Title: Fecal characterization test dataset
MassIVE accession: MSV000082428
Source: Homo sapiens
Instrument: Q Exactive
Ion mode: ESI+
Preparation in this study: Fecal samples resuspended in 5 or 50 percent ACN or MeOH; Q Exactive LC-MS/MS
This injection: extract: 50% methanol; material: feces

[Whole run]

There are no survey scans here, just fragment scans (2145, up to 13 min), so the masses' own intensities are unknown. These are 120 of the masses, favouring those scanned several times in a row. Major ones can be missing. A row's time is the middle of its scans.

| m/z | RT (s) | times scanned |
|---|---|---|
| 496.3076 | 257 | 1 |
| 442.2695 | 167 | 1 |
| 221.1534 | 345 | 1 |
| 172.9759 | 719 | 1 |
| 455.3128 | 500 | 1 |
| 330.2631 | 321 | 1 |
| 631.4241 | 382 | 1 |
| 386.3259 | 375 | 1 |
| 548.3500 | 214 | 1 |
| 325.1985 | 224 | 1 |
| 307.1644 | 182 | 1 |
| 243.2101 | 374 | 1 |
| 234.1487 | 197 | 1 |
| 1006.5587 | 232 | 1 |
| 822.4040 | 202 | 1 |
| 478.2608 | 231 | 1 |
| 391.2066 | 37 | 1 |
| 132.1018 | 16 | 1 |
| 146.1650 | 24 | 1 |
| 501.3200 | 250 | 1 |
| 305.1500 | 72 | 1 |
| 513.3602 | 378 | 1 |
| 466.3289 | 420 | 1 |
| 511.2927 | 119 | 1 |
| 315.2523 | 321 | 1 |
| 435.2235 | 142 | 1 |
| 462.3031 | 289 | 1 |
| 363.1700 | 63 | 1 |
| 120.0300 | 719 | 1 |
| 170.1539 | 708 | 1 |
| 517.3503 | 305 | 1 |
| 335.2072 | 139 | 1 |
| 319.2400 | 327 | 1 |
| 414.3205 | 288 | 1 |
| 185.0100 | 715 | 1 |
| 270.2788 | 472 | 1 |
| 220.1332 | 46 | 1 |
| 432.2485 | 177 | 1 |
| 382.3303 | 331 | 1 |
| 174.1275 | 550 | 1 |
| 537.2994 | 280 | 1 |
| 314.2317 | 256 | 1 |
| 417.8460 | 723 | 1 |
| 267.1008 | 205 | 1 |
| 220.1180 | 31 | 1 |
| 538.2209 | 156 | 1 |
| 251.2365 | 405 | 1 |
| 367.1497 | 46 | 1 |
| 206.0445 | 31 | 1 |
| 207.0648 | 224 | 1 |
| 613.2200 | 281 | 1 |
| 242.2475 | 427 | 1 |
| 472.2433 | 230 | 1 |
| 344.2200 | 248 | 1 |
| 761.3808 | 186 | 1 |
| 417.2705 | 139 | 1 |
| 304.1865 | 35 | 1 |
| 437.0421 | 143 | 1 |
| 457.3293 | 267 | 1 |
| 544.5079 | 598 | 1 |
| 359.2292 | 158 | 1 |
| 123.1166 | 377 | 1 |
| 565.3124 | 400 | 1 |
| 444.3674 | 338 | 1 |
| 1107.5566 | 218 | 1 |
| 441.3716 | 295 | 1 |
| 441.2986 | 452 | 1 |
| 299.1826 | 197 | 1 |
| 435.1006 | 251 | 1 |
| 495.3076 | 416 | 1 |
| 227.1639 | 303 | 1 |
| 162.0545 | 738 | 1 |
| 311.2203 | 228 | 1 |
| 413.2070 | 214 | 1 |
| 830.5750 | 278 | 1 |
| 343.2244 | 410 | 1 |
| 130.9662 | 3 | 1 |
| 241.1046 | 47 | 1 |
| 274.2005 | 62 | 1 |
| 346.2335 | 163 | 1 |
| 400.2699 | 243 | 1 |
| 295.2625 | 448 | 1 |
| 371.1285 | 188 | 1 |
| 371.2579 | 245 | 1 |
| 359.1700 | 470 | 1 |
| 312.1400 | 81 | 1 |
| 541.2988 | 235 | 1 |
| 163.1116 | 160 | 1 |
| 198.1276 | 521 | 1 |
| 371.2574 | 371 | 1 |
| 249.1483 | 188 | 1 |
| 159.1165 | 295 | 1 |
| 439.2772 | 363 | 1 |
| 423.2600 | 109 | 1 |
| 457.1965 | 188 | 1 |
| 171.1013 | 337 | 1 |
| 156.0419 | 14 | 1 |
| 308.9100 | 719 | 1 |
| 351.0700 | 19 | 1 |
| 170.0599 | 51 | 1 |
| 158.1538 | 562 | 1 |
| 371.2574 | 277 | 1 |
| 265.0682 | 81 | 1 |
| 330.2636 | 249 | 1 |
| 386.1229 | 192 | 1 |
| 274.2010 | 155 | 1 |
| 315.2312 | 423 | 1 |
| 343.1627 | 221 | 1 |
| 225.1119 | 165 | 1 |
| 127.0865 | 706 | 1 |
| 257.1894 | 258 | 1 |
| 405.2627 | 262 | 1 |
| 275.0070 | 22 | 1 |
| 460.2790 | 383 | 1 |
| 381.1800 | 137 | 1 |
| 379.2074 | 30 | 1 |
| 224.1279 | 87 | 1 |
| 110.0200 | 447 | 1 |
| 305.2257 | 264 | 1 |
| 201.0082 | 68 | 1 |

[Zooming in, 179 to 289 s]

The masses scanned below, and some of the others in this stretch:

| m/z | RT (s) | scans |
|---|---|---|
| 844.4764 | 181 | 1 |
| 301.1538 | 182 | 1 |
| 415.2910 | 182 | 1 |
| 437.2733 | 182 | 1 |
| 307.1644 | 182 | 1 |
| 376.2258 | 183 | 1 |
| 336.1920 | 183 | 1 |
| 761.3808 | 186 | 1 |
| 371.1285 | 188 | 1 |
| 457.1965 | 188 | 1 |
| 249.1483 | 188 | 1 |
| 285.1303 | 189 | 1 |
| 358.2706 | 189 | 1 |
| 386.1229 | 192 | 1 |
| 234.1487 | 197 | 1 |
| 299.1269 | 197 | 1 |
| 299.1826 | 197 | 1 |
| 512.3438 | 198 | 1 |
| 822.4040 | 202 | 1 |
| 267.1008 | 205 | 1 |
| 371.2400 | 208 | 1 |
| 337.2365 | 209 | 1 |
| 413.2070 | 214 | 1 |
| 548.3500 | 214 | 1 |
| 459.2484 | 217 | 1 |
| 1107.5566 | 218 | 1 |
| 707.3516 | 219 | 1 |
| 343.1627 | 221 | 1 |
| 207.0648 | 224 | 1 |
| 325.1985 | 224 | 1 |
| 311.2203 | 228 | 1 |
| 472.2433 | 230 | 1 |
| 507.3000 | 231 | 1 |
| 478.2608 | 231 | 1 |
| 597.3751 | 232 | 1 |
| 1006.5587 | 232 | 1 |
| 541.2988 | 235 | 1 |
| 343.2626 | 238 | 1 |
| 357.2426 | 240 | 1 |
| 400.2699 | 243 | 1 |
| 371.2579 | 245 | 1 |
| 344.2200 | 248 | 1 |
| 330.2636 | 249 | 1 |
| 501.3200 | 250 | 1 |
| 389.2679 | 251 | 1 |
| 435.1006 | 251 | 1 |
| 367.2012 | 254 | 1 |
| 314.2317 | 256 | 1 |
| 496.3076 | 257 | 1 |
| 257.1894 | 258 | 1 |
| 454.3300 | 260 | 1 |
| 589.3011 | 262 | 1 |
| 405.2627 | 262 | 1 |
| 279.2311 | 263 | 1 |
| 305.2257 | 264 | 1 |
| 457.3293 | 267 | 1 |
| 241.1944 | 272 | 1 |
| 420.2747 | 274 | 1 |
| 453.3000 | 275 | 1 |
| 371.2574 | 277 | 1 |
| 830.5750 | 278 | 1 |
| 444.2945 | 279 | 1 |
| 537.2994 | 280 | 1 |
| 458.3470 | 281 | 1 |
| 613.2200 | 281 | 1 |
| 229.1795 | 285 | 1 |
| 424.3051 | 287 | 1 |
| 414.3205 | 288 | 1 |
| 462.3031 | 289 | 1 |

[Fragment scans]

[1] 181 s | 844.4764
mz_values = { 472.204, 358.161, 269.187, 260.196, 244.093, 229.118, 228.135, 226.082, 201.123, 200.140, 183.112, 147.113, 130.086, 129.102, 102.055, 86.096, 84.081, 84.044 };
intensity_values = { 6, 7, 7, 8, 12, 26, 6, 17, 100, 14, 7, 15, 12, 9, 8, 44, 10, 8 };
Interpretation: Ion C37H66N9O13+, likely [M+H]+ of C37H65N9O13; structure open.
Peak assignments:
- 84.044 C4H6NO+
- 84.081 C5H10N+
- 86.096 C5H12N+
- 102.055 C4H8NO2+
- 129.102 C6H13N2O+
- 130.086 C6H12NO2+
- 147.113 C6H15N2O2+
- 183.112 C9H15N2O2+
- 200.140 C9H18N3O2+
- 201.123 C9H17N2O3+
- 226.082 C9H12N3O4+
- 228.135 C10H18N3O3+
- 229.118 C10H17N2O4+
- 244.093 C9H14N3O5+
- 269.187 C14H25N2O3+
- 472.204 C19H30N5O9+

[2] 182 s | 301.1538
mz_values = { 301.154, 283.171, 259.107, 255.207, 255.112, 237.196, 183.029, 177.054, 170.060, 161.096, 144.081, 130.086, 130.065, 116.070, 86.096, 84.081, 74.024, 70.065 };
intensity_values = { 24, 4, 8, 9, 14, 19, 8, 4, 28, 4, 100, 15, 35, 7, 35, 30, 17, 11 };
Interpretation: Ion formula C17H21N2O3+; adduct and structure open.
Peak assignments:
- 70.065 C4H8N+
- 74.024 C2H4NO2+
- 84.081 C5H10N+
- 86.096 C5H12N+
- 116.070 C5H10NO2+ (C12H11NO lost)
- 130.065 C9H8N+ (C8H13NO3 lost)
- 130.086 C6H12NO2+ (C11H9NO lost)
- 144.081 C10H10N+ (C7H11NO3 lost)
- 161.096 C11H13O+ (C6H8N2O2 lost)
- 170.060 C11H8NO+ (C6H13NO2 lost)
- 177.054 C10H9O3+ (C7H12N2 lost)
- 255.112 C15H15N2O2+ (C2H6O lost)
- 259.107 C14H15N2O3+ (C3H6 lost)
- 301.154 C17H21N2O3+ (precursor)

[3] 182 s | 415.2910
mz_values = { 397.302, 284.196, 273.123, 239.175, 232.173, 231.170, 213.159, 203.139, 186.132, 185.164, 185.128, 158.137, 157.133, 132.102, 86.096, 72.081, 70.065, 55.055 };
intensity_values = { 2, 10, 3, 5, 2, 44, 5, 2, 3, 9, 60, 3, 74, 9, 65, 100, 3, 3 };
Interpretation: Ion C20H39N4O5+, likely [M+H]+ of C20H38N4O5; structure open.
Peak assignments:
- 72.081 C4H10N+
- 86.096 C5H12N+
- 132.102 C6H14NO2+
- 157.133 C8H17N2O+
- 185.128 C9H17N2O2+
- 185.164 C10H21N2O+
- 213.159 C11H21N2O2+
- 231.170 C11H23N2O3+ (C9H16N2O2 lost)
- 239.175 C13H23N2O2+ (C7H16N2O3 lost)
- 284.196 C14H26N3O3+ (C6H13NO2 lost)
Structure candidates for C20H38N4O5 [M+H]+, most likely first:
- 7% CCC(C)C(NC(=O)C(NC(=O)C(NC(=O)C(C)N)C(C)CC)C(C)C)C(=O)O (in silico)
- 3% CCC(C)C(NC(=O)C(C)N)C(=O)NC(C(=O)NC(CC(C)C)C(=O)O)C(C)C (in silico)
- 90% other

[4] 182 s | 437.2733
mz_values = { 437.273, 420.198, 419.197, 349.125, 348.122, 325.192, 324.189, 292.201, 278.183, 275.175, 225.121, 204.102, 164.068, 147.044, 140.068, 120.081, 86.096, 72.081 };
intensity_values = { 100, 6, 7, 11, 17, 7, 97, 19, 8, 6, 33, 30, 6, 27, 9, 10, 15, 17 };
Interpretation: Elutes with scan 3, and together they fit one molecule, C20H38N4O5, as [M+H]+ there and [M+Na]+ here. That would make the ion C20H38N4NaO5+.
Peak assignments:
- 72.081 C4H10N+
- 86.096 C5H12N+
- 120.081 C8H10N+
- 140.068 C5H11NNaO2+
- 147.044 C9H7O2+
- 164.068 C7H11NNaO2+
- 204.102 C12H14NO2+
- 225.121 C9H18N2NaO3+
- 278.183 C13H25N3NaO2+ (C7H13NO3 lost)
- 292.201 C16H26N3O2+
- 324.189 C14H27N3NaO4+ (C6H11NO lost)
- 437.273 C20H38N4NaO5+ (precursor)

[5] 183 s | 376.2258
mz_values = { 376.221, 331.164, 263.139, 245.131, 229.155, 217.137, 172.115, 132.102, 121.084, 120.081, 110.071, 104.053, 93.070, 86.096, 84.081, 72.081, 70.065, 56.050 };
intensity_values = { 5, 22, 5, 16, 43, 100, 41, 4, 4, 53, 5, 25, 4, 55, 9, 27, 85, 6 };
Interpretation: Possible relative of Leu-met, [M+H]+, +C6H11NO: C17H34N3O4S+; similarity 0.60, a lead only. Candidate ion formulas, none certain: C17H34N3O4S+, score 0.44. Low-mass fragments fit 120.081 C8H10N+, 86.096 C5H12N+, 84.081 C5H10N+, 72.081 C4H10N+, 70.065 C4H8N+, 56.050 C3H6N+. Often a marker: 120.081 (phenylalanine immonium), 86.096 (leucine or isoleucine immonium), 70.065 (proline immonium); isomers are possible.

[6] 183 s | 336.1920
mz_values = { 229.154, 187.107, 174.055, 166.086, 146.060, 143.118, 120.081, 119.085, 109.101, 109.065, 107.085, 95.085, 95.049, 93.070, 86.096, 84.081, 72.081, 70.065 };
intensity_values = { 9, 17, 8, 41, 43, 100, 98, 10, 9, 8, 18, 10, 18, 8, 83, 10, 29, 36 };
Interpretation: Ion C17H26N3O4+, likely [M+H]+ of C17H25N3O4; structure open.
Peak assignments:
- 70.065 C4H8N+
- 72.081 C4H10N+
- 84.081 C5H10N+
- 86.096 C5H12N+
- 93.070 C7H9+
- 95.049 C6H7O+
- 95.085 C7H11+
- 107.085 C8H11+
- 109.065 C7H9O+
- 109.101 C8H13+
- 119.085 C9H11+
- 120.081 C8H10N+
- 143.118 C7H15N2O+ (C10H11NO3 lost)
- 146.060 C9H8NO+ (C8H18N2O3 lost)
- 166.086 C9H12NO2+ (C8H14N2O2 lost)
- 174.055 C10H8NO2+ (C7H18N2O2 lost)
- 187.107 C8H15N2O3+ (C9H11NO lost)
- 229.154 C11H21N2O3+ (C6H5NO lost)
Structure candidates for C17H25N3O4 [M+H]+, most likely first:
- 23% Gly-Ile-Phe, CCC(C)C(NC(=O)CN)C(=O)NC(Cc1ccccc1)C(=O)O
- 13% Gly-Leu-Phe, CC(C)CC(NC(=O)CN)C(=O)NC(Cc1ccccc1)C(=O)O
- 64% other

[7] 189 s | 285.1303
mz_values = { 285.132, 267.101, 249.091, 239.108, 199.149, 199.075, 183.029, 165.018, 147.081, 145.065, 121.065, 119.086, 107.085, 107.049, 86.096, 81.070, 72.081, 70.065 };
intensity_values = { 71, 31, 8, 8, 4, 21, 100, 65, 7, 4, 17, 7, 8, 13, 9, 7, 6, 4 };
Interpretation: Low-mass fragments fit 121.065 C8H9O+, 119.086 C9H11+, 107.085 C8H11+, 107.049 C7H7O+, 86.096 C5H12N+, 81.070 C6H9+, 72.081 C4H10N+.

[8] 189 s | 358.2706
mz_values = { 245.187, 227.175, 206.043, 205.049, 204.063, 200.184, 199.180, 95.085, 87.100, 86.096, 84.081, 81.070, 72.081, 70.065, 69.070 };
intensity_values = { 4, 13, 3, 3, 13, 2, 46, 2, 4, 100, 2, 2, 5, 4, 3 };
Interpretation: Ion C18H36N3O4+, likely [M+H]+ of C18H35N3O4; structure open.
Peak assignments:
- 70.065 C4H8N+
- 72.081 C4H10N+
- 86.096 C5H12N+
- 199.180 C11H23N2O+ (C7H13NO3 lost)
- 227.175 C12H23N2O2+ (C6H13NO2 lost)
- 245.187 C12H25N2O3+ (C6H11NO lost)
Structure candidates for C18H35N3O4 [M+H]+, most likely first:
- 15% Leu-leu-leu, CC(C)CC(N)C(=O)NC(CC(C)C)C(=O)NC(CC(C)C)C(=O)O
- 4% Ile-Ile-Ile, CCC(C)C(N)C(=O)NC(C(=O)NC(C(=O)O)C(C)CC)C(C)CC
- 81% other

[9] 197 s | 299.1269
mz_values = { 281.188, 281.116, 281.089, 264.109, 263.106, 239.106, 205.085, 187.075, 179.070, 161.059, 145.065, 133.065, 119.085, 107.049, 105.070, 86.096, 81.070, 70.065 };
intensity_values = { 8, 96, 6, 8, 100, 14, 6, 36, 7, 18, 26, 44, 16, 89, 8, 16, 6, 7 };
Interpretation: Candidate ion formulas, none certain: C13H20ClN4O2+, score 0.09. Mass differences fit H2O to 281.116, 2 H2O to 263.106, C2H4O2 to 239.106. Low-mass fragments fit 119.085 C9H11+, 107.049 C7H7O+, 105.070 C8H9+, 86.096 C5H12N+, 81.070 C6H9+, 70.065 C4H8N+. Often a marker: 86.096 (leucine or isoleucine immonium); isomers are possible.

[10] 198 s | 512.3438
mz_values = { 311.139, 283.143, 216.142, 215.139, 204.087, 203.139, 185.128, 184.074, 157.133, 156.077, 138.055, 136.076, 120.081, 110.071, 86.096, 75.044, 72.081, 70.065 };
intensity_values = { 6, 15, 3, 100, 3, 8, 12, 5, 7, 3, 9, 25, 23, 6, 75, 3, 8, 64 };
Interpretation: Tentative composition C25H46N5O6+.
Peak assignments:
- 70.065 C4H8N+
- 72.081 C4H10N+
- 86.096 C5H12N+
- 110.071 C5H8N3+
- 120.081 C8H10N+
- 136.076 C8H10NO+
- 138.055 C7H8NO2+
- 157.133 C8H17N2O+
- 185.128 C9H17N2O2+
- 203.139 C9H19N2O3+
- 215.139 C10H19N2O3+

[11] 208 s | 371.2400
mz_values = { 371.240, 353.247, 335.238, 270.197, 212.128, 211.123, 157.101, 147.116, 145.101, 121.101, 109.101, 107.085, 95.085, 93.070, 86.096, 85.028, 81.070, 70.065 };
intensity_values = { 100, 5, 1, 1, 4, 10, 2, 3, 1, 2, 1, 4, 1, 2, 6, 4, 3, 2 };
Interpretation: Low-mass fragments fit 157.101 C12H13+, 147.116 C11H15+, 145.101 C11H13+, 121.101 C9H13+, 109.101 C8H13+, 107.085 C8H11+, 95.085 C7H11+, 93.070 C7H9+, 86.096 C5H12N+, 85.028 C4H5O2+, 81.070 C6H9+, 70.065 C4H8N+. Often a marker: 86.096 (leucine or isoleucine immonium), 70.065 (proline immonium); isomers are possible.

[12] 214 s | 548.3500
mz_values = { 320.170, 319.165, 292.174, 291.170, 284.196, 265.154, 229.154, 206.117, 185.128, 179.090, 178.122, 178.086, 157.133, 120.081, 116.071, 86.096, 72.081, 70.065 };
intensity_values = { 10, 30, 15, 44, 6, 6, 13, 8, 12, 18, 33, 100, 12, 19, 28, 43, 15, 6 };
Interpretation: Candidate ion formulas, none certain: C30H50N3O4S+, score 0.30. Low-mass fragments fit 157.133 C8H17N2O+, 120.081 C8H10N+, 116.071 C5H10NO2+, 86.096 C5H12N+, 72.081 C4H10N+, 70.065 C4H8N+. Often a marker: 120.081 (phenylalanine immonium), 86.096 (leucine or isoleucine immonium); isomers are possible.

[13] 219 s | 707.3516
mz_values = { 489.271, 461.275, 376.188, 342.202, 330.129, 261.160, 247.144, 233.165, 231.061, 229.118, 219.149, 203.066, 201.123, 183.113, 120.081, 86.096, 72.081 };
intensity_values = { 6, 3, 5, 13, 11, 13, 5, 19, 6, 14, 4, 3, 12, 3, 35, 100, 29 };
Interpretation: Low-mass fragments fit 120.081 C8H10N+, 86.096 C5H12N+, 72.081 C4H10N+. Often a marker: 120.081 (phenylalanine immonium), 86.096 (leucine or isoleucine immonium); isomers are possible.

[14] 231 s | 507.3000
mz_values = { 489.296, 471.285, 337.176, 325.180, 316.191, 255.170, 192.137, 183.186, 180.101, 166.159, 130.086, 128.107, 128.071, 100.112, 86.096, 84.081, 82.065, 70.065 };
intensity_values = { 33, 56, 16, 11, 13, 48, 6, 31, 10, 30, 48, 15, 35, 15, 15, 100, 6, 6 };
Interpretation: Low-mass fragments fit 166.159 C11H20N+, 130.086 C6H12NO2+, 128.107 C7H14NO+, 128.071 C6H10NO2+, 100.112 C6H14N+, 86.096 C5H12N+, 84.081 C5H10N+, 82.065 C5H8N+, 70.065 C4H8N+. Often a marker: 86.096 (leucine or isoleucine immonium), 84.081 (lysine or pipecolate immonium); isomers are possible.

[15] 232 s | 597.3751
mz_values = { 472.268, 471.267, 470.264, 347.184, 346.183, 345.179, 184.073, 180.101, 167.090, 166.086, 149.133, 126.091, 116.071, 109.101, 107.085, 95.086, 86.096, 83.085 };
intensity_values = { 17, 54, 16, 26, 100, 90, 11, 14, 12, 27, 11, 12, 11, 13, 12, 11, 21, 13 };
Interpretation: Low-mass fragments fit 149.133 C11H17+, 126.091 C7H12NO+, 116.071 C5H10NO2+, 109.101 C8H13+, 107.085 C8H11+, 95.086 C7H11+, 86.096 C5H12N+, 83.085 C6H11+.

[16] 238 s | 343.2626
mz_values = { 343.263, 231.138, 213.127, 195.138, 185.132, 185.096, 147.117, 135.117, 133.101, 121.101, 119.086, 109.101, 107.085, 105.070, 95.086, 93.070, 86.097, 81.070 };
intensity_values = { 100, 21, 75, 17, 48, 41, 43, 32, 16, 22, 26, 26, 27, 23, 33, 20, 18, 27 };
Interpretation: Low-mass fragments fit 147.117 C11H15+, 135.117 C10H15+, 133.101 C10H13+, 121.101 C9H13+, 119.086 C9H11+, 109.101 C8H13+, 107.085 C8H11+, 105.070 C8H9+, 95.086 C7H11+, 93.070 C7H9+, 86.097 C5H12N+, 81.070 C6H9+. Often a marker: 86.097 (leucine or isoleucine immonium); isomers are possible.

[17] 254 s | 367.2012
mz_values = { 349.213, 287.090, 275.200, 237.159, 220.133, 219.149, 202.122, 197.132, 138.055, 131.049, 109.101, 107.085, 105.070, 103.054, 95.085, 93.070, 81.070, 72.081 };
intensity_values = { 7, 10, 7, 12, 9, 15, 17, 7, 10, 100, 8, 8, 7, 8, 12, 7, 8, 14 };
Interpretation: Candidate ion formulas, none certain: C22H27N2O3+, score 0.68. If right, neutral C22H26N2O3, [M+H]+. Under C22H27N2O3+: assigned product ions: 237.159 C13H21N2O2+, 220.133 C13H18NO2+, 219.149 C13H19N2O+, 202.122 C13H16NO+, 197.132 C15H17+, 138.055 C7H8NO2+, 131.049 C9H7O+, 109.101 C8H13+, 107.085 C8H11+, 105.070 C8H9+, 103.054 C8H7+, 95.085 C7H11+, 93.070 C7H9+, 81.070 C6H9+, 72.081 C4H10N+.

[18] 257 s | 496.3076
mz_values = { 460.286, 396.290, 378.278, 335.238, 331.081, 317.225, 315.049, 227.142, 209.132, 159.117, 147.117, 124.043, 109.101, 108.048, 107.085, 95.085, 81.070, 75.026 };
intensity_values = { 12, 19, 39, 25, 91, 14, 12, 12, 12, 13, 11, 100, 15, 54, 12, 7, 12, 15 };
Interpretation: Tentative composition C27H46NO5S+.
Peak assignments:
- 75.026 C3H7S+
- 81.070 C6H9+
- 95.085 C7H11+
- 107.085 C8H11+
- 108.048 C3H10NOS+
- 109.101 C8H13+
- 124.043 C3H10NO2S+
- 147.117 C11H15+
- 159.117 C12H15+
- 209.132 C16H17+
- 227.142 C16H19O+
- 317.225 C24H29+
- 378.278 C26H36NO+
- 396.290 C26H38NO2+
- 460.286 C27H42NO3S+ (2 H2O lost)

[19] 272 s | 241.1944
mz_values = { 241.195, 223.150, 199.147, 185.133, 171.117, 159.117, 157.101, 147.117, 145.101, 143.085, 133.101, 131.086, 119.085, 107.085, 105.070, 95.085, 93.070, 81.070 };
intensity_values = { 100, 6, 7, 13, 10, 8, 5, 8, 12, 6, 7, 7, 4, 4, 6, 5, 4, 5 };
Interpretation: Ion C18H25+, likely [M+H-2H2O]+ of C18H28O2; structure open.
Peak assignments:
- 81.070 C6H9+ (C12H16 lost)
- 93.070 C7H9+ (C11H16 lost)
- 95.085 C7H11+ (C11H14 lost)
- 105.070 C8H9+ (C10H16 lost)
- 107.085 C8H11+ (C10H14 lost)
- 119.085 C9H11+ (C9H14 lost)
- 131.086 C10H11+ (C8H14 lost)
- 133.101 C10H13+ (C8H12 lost)
- 143.085 C11H11+ (C7H14 lost)
- 145.101 C11H13+ (C7H12 lost)
- 147.117 C11H15+ (C7H10 lost)
- 157.101 C12H13+ (C6H12 lost)
- 159.117 C12H15+ (C6H10 lost)
- 171.117 C13H15+ (C5H10 lost)
- 185.133 C14H17+ (C4H8 lost)
- 199.147 C15H19+ (C3H6 lost)
- 241.195 C18H25+ (precursor)
Structure candidates, most likely first:
- 13% 19 norandrosterone, CC12CCC3C4CCC(O)CC4CCC3C1CCC2=O as [M+H-2H2O]+
- 8% CC1=C2CCC3C4=C(CCC3C2CC1)CC(O)CC4 as [M+H-H2O]+
- 3% CC12CCC3C4=C(CCCC4)CCC3C1CCC2=O as [M+H-H2O]+
- 76% other

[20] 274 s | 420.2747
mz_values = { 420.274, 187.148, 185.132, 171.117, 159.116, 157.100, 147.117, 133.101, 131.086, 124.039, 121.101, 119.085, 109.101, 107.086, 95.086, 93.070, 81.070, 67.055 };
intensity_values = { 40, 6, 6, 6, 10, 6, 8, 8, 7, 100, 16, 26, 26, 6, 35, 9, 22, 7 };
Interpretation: Tentative composition C24H38NO5+. A better scan would help confirm this.
Peak assignments:
- 67.055 C5H7+
- 81.070 C6H9+
- 93.070 C7H9+
- 95.086 C7H11+
- 107.086 C8H11+
- 109.101 C8H13+
- 119.085 C9H11+
- 121.101 C9H13+
- 124.039 C6H6NO2+
- 131.086 C10H11+
- 133.101 C10H13+
- 147.117 C11H15+
- 157.100 C12H13+
- 159.116 C12H15+
- 171.117 C13H15+
- 185.132 C14H17+
- 187.148 C14H19+
- 420.274 C24H38NO5+ (precursor)

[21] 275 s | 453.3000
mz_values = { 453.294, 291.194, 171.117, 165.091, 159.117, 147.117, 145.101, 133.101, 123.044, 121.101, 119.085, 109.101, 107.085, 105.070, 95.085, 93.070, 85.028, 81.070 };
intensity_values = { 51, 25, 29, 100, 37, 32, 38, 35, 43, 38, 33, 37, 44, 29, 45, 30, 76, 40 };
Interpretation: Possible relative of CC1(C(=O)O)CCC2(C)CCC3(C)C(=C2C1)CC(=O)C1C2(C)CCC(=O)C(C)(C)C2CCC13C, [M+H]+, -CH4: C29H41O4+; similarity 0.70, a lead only. Candidate ion formulas, none certain: C29H41O4+, score 0.68. If right, neutral C29H40O4, [M+H]+. Under C29H41O4+: assigned product ions: 291.194 C18H27O3+, 171.117 C13H15+, 165.091 C10H13O2+, 159.117 C12H15+, 147.117 C11H15+, 145.101 C11H13+, 133.101 C10H13+, 123.044 C7H7O2+, 121.101 C9H13+, 119.085 C9H11+, 109.101 C8H13+, 107.085 C8H11+, 105.070 C8H9+, 95.085 C7H11+, 93.070 C7H9+, 85.028 C4H5O2+, 81.070 C6H9+.

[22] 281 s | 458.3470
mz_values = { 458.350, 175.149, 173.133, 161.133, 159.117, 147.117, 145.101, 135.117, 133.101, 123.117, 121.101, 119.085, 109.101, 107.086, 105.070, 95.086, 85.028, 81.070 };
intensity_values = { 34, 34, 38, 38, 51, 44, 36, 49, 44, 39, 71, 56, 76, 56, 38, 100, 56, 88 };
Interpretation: Ion formula C25H48NO6+; adduct and structure open. A better scan would help confirm this.
Peak assignments:
- 81.070 C6H9+
- 85.028 C4H5O2+
- 95.086 C7H11+
- 105.070 C8H9+
- 107.086 C8H11+
- 109.101 C8H13+
- 119.085 C9H11+
- 121.101 C9H13+
- 123.117 C9H15+
- 133.101 C10H13+
- 135.117 C10H15+
- 145.101 C11H13+
- 147.117 C11H15+
- 159.117 C12H15+
- 161.133 C12H17+
- 173.133 C13H17+
- 175.149 C13H19+
- 458.350 C25H48NO6+ (precursor)

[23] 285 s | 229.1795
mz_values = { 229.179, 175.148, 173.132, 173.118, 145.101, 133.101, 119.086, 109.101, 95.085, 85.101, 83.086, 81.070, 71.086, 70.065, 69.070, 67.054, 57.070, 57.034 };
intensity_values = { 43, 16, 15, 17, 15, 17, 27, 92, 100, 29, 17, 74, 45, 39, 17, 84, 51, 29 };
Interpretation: Mass differences fit 3 H2O to 175.148, C4H8 to 173.118. Low-mass fragments fit 173.118 C9H17O3+, 109.101 C8H13+, 95.085 C7H11+, 85.101 C6H13+, 83.086 C6H11+, 81.070 C6H9+, 71.086 C5H11+, 69.070 C5H9+, 67.054 C5H7+, 57.070 C4H9+, 57.034 C3H5O+.

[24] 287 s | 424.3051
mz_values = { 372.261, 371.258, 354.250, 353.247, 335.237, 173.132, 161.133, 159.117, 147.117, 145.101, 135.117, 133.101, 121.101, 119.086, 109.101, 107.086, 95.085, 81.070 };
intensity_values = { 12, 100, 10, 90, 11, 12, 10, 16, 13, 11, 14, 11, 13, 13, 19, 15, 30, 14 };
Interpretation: Tentatively 3-Dehydrocholic acid, CC(CCC(=O)O)C1CCC2C3C(O)CC4CC(=O)CCC4(C)C3CC(O)C12C (C24H38O5, [M+NH4]+).
Peak assignments:
- 81.070 C6H9+
- 95.085 C7H11+
- 107.086 C8H11+
- 109.101 C8H13+
- 119.086 C9H11+
- 121.101 C9H13+
- 133.101 C10H13+
- 135.117 C10H15+
- 145.101 C11H13+
- 147.117 C11H15+
- 159.117 C12H15+
- 161.133 C12H17+
- 173.132 C13H17+
- 335.237 C24H31O+
- 353.247 C24H33O2+
- 371.258 C24H35O3+ (2 H2O + NH3 lost)
Structure candidates for C24H38O5 [M+NH4]+, most likely first:
- 51% 3-Dehydrocholic acid, CC(CCC(=O)O)C1CCC2C3C(O)CC4CC(=O)CCC4(C)C3CC(O)C12C
- 6% 6alpha,7alpha-Dihydroxy-3-oxo-5beta-cholan-24-oic Acid, CC(CCC(=O)O)C1CCC2C3C(O)C(O)C4CC(=O)CCC4(C)C3CCC12C
- 5% 6beta,12alpha-Dihydroxy-3-oxo-5beta-cholan-24-oic Acid, CC(CCC(=O)O)C1CCC2C3CC(O)C4CC(=O)CCC4(C)C3CC(O)C12C
- 5% CC(CCC(=O)O)C1CCC2C3CCC4CC(O)CC(=O)C4(C)C3CC(O)C12C
- 33% other

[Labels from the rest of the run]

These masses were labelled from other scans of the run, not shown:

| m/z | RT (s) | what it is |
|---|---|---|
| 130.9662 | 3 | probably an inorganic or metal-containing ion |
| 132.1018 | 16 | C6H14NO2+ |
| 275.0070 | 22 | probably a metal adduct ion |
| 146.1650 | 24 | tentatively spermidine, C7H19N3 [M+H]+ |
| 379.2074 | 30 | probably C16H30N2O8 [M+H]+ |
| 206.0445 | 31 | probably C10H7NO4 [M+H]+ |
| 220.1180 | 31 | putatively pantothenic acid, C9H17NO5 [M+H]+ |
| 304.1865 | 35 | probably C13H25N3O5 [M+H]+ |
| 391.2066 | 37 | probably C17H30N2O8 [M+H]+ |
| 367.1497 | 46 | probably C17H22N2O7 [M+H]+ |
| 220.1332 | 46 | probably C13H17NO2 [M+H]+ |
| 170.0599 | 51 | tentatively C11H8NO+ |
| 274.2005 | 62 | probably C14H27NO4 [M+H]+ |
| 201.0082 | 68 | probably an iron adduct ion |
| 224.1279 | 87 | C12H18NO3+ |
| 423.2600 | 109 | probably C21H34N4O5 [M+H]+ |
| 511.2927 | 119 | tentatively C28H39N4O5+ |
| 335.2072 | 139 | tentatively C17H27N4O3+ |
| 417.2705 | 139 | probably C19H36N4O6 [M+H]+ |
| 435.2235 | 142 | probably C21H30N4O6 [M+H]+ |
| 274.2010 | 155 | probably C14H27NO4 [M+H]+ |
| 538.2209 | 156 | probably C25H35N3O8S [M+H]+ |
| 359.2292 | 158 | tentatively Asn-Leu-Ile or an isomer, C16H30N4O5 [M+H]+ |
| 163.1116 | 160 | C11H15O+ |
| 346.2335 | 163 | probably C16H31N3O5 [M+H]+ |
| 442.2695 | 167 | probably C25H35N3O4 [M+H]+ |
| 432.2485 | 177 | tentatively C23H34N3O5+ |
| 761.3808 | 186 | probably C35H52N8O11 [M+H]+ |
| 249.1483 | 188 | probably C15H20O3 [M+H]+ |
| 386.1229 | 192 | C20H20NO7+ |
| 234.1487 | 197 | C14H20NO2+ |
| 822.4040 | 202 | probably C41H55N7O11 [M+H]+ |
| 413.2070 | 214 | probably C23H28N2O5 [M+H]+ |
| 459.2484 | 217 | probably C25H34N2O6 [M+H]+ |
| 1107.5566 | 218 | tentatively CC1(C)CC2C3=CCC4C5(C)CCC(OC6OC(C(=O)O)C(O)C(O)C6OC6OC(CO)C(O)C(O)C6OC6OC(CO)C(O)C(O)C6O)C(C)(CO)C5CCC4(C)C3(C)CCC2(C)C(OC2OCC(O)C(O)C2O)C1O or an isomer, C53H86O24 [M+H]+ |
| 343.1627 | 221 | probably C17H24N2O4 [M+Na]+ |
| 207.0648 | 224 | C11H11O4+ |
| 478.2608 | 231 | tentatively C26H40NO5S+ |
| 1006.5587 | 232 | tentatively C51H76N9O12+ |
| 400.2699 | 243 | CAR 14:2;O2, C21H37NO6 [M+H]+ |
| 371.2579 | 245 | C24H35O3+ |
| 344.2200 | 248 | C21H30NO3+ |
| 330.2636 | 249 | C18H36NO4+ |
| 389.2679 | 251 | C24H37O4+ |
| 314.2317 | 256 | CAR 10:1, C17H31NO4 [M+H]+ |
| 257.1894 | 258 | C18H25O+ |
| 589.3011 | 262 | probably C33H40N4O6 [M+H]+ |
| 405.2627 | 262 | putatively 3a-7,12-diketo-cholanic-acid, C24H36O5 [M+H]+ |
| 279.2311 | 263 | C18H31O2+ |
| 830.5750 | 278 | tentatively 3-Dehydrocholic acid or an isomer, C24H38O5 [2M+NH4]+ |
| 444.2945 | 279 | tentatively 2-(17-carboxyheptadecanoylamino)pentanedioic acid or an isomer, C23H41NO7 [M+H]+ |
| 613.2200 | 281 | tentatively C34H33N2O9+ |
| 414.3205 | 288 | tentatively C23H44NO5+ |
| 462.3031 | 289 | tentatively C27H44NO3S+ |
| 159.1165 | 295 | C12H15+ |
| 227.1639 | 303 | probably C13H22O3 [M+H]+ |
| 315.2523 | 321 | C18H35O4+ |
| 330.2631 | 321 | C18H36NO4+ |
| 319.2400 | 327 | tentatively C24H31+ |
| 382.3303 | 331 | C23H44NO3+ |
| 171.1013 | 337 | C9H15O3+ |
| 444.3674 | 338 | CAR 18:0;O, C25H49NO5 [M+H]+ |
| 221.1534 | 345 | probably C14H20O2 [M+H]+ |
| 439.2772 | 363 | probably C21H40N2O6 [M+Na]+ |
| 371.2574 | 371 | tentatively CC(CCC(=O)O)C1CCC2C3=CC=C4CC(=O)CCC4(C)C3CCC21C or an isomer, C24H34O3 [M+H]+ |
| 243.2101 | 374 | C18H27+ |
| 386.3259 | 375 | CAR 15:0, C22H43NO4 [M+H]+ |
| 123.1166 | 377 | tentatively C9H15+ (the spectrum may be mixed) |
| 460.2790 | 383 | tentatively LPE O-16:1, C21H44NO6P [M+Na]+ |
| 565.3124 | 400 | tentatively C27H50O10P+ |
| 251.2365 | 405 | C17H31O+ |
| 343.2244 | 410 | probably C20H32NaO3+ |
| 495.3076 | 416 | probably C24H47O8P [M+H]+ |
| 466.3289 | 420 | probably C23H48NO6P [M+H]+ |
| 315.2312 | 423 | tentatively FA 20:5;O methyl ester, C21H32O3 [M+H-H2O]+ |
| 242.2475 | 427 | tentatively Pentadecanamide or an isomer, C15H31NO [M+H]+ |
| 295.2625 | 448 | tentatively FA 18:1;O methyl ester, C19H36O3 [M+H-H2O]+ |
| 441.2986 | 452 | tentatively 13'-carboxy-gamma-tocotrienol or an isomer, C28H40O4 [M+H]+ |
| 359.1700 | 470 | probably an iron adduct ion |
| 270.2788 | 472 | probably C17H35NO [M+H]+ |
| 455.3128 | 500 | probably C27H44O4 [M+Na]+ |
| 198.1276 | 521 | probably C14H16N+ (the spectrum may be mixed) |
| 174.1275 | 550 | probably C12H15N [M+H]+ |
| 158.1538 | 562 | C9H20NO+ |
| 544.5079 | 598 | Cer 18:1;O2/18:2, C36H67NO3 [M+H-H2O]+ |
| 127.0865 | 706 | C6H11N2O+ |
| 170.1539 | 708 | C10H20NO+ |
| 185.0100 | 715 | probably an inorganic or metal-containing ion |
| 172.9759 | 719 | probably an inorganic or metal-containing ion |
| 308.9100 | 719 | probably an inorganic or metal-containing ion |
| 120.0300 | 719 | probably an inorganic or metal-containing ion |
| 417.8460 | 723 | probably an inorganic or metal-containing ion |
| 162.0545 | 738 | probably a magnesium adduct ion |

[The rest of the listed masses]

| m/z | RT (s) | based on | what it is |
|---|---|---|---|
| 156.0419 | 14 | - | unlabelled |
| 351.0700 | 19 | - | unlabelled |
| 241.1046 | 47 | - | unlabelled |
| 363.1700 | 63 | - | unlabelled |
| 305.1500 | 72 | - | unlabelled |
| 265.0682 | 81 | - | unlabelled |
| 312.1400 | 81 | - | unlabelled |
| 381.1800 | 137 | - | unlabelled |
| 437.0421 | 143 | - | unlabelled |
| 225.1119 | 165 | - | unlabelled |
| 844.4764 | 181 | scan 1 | probably C37H65N9O13 [M+H]+ |
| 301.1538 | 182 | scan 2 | C17H21N2O3+ |
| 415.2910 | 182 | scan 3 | probably C20H38N4O5 [M+H]+ |
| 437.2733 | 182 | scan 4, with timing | probably [M+Na]+ of the molecule that gives 415.2910 (C20H38N4O5) |
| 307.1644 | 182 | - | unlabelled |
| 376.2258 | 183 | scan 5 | unlabelled |
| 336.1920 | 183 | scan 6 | probably C17H25N3O4 [M+H]+ |
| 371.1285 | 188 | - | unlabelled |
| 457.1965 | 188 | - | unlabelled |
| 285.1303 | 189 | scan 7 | unlabelled |
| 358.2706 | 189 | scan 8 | probably C18H35N3O4 [M+H]+ |
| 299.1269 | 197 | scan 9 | unlabelled |
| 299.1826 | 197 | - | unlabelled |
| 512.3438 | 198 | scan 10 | tentatively C25H46N5O6+ |
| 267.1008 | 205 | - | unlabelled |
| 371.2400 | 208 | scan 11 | unlabelled |
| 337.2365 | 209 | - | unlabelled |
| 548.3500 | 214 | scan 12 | unlabelled |
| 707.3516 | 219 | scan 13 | unlabelled |
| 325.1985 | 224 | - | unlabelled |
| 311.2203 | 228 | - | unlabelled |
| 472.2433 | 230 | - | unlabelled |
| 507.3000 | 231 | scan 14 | unlabelled |
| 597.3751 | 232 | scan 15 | unlabelled |
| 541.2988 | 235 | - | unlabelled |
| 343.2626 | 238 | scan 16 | unlabelled |
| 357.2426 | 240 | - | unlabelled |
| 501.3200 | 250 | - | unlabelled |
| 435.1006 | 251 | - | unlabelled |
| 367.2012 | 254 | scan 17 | unlabelled |
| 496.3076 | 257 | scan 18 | tentatively C27H46NO5S+ |
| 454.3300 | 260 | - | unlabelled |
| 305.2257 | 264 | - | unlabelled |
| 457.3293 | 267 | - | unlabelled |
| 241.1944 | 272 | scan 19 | probably C18H28O2 [M+H-2H2O]+ |
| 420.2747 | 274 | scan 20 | tentatively C24H38NO5+ |
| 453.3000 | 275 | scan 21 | unlabelled |
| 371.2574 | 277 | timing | probably [M+H-2H2O]+ of the molecule that gives 830.5750 (tentatively 3-Dehydrocholic acid or an isomer) |
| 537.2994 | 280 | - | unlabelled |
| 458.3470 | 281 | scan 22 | probably C25H48NO6+ |
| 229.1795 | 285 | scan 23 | unlabelled |
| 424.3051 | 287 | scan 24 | tentatively 3-Dehydrocholic acid, C24H38O5 [M+NH4]+ |
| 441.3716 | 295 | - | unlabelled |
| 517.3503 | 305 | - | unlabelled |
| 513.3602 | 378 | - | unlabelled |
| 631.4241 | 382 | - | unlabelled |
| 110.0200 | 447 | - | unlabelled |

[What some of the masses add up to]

- At 182 s, 2 masses probably come from one molecule, C20H38N4O5: 415.2910 [M+H]+ and 437.2733 [M+Na]+.
- At 278 s, 2 masses probably come from one molecule, tentatively 3-Dehydrocholic acid or an isomer (C24H38O5): 830.5750 [2M+NH4]+ and 371.2574 [M+H-2H2O]+.